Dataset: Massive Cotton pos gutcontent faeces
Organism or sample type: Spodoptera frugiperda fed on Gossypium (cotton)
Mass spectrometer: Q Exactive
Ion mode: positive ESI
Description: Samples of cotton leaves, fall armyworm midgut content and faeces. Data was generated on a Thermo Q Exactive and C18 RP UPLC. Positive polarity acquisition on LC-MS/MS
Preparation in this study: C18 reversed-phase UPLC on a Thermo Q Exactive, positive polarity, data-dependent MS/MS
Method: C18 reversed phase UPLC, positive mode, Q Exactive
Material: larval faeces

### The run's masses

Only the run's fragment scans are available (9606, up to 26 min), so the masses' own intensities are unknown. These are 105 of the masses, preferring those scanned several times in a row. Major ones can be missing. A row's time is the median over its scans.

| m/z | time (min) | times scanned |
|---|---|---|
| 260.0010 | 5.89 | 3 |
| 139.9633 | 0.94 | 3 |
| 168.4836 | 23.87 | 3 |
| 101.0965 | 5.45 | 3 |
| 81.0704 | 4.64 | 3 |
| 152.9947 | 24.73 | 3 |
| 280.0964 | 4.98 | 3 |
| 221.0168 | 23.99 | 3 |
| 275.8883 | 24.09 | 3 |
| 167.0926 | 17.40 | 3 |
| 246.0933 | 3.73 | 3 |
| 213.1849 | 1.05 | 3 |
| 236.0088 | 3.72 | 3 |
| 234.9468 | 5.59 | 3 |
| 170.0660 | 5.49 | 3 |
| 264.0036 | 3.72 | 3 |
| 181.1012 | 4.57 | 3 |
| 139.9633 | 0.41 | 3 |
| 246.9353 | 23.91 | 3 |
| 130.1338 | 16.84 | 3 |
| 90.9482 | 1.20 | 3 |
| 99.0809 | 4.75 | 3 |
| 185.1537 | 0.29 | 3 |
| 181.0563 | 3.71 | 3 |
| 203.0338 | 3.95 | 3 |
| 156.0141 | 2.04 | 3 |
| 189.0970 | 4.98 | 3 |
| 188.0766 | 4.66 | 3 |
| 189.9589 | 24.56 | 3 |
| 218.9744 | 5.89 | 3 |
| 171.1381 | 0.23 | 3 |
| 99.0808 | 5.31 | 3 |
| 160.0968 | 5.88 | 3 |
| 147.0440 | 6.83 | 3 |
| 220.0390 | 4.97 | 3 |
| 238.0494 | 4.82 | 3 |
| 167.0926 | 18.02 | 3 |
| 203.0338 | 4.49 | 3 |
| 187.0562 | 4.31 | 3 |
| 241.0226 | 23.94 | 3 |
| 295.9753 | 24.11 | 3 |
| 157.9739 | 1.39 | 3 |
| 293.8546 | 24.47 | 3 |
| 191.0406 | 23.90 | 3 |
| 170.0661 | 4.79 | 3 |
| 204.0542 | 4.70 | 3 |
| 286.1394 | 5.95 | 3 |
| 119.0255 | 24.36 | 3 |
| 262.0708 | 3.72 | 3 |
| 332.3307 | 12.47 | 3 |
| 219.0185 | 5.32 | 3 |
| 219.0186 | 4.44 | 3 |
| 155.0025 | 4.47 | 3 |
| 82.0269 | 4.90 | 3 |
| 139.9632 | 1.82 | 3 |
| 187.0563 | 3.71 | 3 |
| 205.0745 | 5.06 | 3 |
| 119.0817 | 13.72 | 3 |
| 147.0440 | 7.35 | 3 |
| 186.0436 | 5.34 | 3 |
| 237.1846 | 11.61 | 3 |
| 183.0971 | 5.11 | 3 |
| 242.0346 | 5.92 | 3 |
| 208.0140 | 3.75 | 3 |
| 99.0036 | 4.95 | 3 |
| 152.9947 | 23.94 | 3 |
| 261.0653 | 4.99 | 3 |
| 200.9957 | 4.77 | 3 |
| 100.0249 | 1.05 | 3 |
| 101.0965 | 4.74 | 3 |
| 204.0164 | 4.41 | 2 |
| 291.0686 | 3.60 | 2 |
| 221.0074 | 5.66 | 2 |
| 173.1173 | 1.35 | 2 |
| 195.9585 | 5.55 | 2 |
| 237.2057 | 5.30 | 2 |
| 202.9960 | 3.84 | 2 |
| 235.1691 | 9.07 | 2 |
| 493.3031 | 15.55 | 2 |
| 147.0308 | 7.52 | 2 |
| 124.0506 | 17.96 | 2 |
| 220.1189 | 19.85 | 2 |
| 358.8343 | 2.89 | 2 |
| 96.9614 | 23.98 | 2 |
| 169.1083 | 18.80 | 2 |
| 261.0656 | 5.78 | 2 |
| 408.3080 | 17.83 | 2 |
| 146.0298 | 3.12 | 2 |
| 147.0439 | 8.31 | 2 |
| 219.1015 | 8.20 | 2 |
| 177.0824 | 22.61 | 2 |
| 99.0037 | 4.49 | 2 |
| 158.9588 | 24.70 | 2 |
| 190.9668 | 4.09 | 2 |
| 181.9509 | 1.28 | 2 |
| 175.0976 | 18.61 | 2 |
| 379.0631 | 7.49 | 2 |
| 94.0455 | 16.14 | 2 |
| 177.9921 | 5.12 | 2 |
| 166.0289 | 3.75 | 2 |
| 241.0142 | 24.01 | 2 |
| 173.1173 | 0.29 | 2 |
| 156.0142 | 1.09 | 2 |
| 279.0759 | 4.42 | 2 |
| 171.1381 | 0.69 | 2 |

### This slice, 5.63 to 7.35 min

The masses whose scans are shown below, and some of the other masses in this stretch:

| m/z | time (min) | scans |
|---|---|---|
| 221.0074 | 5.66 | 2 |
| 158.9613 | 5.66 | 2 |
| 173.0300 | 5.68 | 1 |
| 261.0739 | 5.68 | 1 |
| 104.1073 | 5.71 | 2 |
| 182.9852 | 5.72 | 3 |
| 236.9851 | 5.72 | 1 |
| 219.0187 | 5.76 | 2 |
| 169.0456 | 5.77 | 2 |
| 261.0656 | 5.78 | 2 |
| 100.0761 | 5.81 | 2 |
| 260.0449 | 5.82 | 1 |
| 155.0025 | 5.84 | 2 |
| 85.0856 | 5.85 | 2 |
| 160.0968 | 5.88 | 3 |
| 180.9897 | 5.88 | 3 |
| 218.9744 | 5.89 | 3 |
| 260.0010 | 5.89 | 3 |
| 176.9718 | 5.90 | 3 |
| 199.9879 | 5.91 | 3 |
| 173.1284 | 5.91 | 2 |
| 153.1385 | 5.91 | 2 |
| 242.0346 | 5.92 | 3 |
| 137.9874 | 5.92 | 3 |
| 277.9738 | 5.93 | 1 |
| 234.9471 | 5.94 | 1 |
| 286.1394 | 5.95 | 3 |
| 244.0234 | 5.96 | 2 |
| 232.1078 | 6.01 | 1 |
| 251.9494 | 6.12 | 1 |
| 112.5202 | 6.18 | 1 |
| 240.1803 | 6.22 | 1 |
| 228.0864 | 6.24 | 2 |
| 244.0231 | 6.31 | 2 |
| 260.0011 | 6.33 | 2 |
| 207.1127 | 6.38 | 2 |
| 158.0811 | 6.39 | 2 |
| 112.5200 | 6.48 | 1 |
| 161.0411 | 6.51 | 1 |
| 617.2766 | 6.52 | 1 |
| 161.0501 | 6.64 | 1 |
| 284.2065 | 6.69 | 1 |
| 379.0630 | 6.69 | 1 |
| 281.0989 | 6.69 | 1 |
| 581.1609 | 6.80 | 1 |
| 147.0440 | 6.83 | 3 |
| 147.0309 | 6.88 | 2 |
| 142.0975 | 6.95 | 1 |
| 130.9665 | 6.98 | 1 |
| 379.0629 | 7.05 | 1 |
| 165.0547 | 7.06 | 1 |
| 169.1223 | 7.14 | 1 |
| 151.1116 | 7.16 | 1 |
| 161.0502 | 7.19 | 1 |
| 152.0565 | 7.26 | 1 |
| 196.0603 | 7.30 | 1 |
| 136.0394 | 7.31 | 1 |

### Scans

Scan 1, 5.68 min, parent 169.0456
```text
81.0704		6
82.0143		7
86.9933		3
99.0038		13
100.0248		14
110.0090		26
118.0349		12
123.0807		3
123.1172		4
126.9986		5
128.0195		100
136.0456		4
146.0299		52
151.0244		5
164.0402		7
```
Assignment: Reads as magnesium adduct ion (MgC5H9N2O3+).

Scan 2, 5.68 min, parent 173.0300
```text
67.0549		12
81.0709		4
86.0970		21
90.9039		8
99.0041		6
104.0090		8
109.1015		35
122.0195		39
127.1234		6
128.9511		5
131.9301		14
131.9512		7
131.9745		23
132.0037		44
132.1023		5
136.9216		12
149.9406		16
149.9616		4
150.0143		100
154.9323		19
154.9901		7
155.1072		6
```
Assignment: Reads as inorganic or metal-containing ion. A better scan would help confirm this.

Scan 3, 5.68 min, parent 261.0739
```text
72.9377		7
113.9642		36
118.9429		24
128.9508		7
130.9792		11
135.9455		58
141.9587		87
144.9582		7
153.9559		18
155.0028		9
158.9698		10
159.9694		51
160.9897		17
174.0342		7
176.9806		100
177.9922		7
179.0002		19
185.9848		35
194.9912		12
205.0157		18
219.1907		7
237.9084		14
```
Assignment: Reads as iron adduct ion (FeC6H20N3O3Na+).

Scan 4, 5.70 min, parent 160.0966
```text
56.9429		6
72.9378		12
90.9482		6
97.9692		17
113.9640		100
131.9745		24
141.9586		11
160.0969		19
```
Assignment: Tentative composition C7H14NO3+. The call may need more than this one scan. Much of the strong signal is not assigned to this ion.

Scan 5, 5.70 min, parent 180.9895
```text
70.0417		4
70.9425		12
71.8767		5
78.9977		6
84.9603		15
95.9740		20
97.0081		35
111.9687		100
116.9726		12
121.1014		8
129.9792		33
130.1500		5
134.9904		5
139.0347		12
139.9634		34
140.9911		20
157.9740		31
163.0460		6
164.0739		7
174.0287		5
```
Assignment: Reads as inorganic or metal-containing ion.

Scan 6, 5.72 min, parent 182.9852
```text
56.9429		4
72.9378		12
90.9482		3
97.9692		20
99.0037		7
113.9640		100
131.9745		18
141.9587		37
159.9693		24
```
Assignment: Reads as inorganic or metal-containing ion.

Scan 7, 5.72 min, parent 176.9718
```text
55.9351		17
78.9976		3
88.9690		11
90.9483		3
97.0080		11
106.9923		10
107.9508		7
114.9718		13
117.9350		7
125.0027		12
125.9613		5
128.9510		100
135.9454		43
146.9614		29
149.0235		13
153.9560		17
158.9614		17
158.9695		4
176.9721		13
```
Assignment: Reads as inorganic or metal-containing ion.

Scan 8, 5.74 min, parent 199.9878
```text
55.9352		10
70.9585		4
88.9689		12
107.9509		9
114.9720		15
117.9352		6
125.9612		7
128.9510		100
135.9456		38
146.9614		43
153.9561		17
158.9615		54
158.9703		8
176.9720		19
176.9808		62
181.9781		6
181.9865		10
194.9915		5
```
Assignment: Reads as inorganic or metal-containing ion.

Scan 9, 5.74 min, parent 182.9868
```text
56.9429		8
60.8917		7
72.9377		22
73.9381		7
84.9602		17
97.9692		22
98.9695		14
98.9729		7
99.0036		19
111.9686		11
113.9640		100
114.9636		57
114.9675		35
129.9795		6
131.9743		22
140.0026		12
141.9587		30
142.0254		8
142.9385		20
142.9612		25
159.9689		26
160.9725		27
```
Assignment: Reads as inorganic or metal-containing ion.

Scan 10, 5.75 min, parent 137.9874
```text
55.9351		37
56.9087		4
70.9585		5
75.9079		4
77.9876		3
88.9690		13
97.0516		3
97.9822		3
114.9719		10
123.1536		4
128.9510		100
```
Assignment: Reads as inorganic or metal-containing ion.

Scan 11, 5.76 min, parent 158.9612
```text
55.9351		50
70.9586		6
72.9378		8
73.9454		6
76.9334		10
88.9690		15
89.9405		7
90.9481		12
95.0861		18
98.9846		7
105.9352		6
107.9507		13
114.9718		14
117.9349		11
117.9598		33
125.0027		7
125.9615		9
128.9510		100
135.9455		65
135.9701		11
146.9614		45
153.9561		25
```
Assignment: Reads as inorganic or metal-containing ion.

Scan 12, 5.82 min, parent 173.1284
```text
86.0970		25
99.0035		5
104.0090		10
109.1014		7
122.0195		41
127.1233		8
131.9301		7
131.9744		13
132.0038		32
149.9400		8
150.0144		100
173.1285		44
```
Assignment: Ion C8H17N2O2+, likely [M+H]+ of C8H16N2O2; structure open. Much of the strong signal is not assigned to this ion.

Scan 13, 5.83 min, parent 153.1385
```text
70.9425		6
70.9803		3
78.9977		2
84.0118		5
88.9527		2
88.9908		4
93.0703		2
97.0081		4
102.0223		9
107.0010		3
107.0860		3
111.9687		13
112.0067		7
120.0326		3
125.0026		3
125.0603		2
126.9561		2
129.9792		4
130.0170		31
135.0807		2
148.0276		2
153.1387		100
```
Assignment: The ion is C9H17N2+. This ion alone may not settle the call.

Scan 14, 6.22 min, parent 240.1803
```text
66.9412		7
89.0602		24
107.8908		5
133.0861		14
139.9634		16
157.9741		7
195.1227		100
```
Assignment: Ion C10H26NO5+, likely [M+NH4]+ of C10H22O5; structure open.
Annotated peaks: 195.1227 = C8H19O5+ (loss of C2H7N) | 89.0602 = C4H9O2+
Possible structures for C10H22O5 [M+NH4]+ (probability): 3,6,9,12-Tetraoxatetradecan-1-ol, CCOCCOCCOCCOCCO, p=0.54 | not listed, p=0.46

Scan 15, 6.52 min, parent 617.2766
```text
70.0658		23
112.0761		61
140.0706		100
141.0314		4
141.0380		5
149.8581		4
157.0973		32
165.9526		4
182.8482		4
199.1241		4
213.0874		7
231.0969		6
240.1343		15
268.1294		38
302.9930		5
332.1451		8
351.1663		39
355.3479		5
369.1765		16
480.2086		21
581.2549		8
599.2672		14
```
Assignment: Ion C25H41N6O12+, likely [M+H]+ of C25H40N6O12; structure open.
Annotated peaks: 599.2672 = C25H39N6O11+ (loss of H2O) | 268.1294 = C12H18N3O4+ | 240.1343 = C11H18N3O3+ | 213.0874 = C9H13N2O4+ | 199.1241 = C13H15N2+ | 157.0973 = C7H13N2O2+ | 140.0706 = C7H10NO2+ | 112.0761 = C6H10NO+ | 70.0658 = C4H8N+
Possible structures for C25H40N6O12 [M+H]+ (probability): CC(=O)N1CCCC1C(=O)NC(CCC(N)=O)C(=O)NC(C(=O)NC(CCC(=O)O)C(=O)NC(C(=O)O)C(C)O)C(C)O (in silico), p=0.19 | not listed, p=0.81

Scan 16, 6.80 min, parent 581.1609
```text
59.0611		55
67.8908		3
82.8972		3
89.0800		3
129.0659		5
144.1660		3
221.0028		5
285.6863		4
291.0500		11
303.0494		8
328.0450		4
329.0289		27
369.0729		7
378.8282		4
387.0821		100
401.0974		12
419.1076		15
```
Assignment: Losses from the precursor: C6H12O6 to 401.0974. By mass alone: 59.0611 C2H7N2+. Ranked ion formulas (unconfirmed): C25H29N2O14+, score 0.42. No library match.

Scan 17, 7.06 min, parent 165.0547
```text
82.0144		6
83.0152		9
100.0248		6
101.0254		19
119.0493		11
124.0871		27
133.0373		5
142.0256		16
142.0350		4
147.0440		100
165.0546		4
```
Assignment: The ion is C9H9O3+. Class: Cinnamic acids and derivatives.
Annotated peaks: 165.0546 = C9H9O3+ (precursor) | 147.0440 = C9H7O2+ (loss of H2O) | 119.0493 = C8H7O+ (loss of CH2O2)

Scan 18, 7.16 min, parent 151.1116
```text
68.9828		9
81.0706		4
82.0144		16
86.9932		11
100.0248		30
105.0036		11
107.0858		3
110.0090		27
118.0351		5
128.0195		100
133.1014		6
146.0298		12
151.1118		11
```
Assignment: The ion is C10H15O+. Much of the strong signal is not assigned to this ion.

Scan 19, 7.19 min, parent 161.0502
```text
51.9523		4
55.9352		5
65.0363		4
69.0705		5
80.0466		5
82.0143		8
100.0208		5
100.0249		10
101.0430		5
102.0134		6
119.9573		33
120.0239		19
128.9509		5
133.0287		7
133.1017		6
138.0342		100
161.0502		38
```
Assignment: By mass alone: 69.0705 C5H9+. No confident formula. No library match.

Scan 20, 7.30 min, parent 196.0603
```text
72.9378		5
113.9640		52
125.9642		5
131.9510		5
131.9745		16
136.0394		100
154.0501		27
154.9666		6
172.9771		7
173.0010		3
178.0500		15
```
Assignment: [M+H]+ of C9H9NO4; best candidate, uncertain: N-Acetyl Mesalazine, CC(=O)Nc1ccc(O)c(C(=O)O)c1.
Annotated peaks: 178.0500 = C9H8NO3+ (loss of H2O) | 154.0501 = C7H8NO3+ (loss of C2H2O) | 136.0394 = C7H6NO2+ (loss of C2H4O2)
Possible structures for C9H9NO4 [M+H]+ (probability): N-Acetyl Mesalazine, CC(=O)Nc1ccc(O)c(C(=O)O)c1, p=0.51 | not listed, p=0.49

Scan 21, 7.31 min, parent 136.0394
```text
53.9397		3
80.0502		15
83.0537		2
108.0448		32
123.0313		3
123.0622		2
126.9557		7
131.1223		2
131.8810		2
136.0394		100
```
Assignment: The ion is C7H6NO2+. Class: Benzene and substituted derivatives. Possibly formed in the source.
Annotated peaks: 136.0394 = C7H6NO2+ (precursor) | 108.0448 = C6H6NO+ (loss of CO) | 80.0502 = C5H6N+ (loss of C2O2)

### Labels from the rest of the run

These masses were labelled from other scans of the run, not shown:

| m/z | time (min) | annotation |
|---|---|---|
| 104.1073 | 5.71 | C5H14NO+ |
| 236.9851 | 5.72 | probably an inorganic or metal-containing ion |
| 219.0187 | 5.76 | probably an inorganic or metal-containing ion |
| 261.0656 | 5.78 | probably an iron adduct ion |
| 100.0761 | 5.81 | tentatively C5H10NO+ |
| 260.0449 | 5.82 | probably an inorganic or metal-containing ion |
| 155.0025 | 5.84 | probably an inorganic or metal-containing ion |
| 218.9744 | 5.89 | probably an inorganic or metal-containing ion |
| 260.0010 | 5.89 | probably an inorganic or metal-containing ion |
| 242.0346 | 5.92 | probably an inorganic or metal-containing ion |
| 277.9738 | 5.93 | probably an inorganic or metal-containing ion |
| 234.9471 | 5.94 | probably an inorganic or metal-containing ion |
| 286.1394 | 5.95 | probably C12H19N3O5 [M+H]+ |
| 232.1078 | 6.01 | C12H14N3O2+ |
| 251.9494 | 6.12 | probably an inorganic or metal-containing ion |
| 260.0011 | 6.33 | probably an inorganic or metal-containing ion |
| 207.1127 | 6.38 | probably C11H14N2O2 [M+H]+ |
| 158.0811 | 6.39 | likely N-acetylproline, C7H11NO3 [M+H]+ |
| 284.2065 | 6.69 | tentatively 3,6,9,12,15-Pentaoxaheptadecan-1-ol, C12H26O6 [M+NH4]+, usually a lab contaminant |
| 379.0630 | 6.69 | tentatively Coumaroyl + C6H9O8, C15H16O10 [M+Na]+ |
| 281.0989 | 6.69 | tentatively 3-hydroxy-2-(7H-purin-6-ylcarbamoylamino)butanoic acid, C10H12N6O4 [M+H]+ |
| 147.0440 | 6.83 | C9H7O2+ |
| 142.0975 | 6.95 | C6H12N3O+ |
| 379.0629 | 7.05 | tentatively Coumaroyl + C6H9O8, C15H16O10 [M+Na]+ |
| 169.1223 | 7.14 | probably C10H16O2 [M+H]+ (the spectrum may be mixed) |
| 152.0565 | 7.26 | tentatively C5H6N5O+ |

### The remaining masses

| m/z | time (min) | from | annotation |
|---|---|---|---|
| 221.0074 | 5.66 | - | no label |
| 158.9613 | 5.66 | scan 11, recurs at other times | probably an inorganic or metal-containing ion (perhaps background, or a peak's tail) |
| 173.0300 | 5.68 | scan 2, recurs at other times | probably an inorganic or metal-containing ion (perhaps background, or a peak's tail) |
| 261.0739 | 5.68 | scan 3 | probably an iron adduct ion |
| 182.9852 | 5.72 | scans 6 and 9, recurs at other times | probably an inorganic or metal-containing ion (perhaps background, or a peak's tail) |
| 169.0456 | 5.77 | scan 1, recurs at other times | probably a magnesium adduct ion (perhaps background, or a peak's tail) |
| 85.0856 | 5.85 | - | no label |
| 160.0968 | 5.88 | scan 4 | tentatively C7H14NO3+ (the spectrum may be mixed) |
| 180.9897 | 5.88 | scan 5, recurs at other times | probably an inorganic or metal-containing ion (perhaps background, or a peak's tail) |
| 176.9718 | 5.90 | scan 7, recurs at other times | probably an inorganic or metal-containing ion (perhaps background, or a peak's tail) |
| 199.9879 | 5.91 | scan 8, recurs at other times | probably an inorganic or metal-containing ion (perhaps background, or a peak's tail) |
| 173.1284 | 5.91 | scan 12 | probably C8H16N2O2 [M+H]+ (the spectrum may be mixed) |
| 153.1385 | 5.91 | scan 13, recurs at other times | probably C9H17N2+ (perhaps background, or a peak's tail) |
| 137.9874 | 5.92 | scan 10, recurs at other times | probably an inorganic or metal-containing ion (perhaps background, or a peak's tail) |
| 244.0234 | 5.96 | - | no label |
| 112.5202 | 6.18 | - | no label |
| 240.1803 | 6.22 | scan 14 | probably C10H22O5 [M+NH4]+ |
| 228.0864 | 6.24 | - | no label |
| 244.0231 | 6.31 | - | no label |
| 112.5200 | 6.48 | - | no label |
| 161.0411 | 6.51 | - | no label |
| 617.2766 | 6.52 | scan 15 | probably C25H40N6O12 [M+H]+ |
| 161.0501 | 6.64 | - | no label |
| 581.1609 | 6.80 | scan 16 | no label |
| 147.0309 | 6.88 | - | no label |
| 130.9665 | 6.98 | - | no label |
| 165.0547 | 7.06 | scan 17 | C9H9O3+ |
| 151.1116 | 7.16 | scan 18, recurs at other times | probably C10H15O+ (the spectrum may be mixed) (perhaps background, or a peak's tail) |
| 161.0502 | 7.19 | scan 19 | no label |
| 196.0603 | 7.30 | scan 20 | tentatively N-Acetyl Mesalazine, C9H9NO4 [M+H]+ |
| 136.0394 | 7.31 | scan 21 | C7H6NO2+ |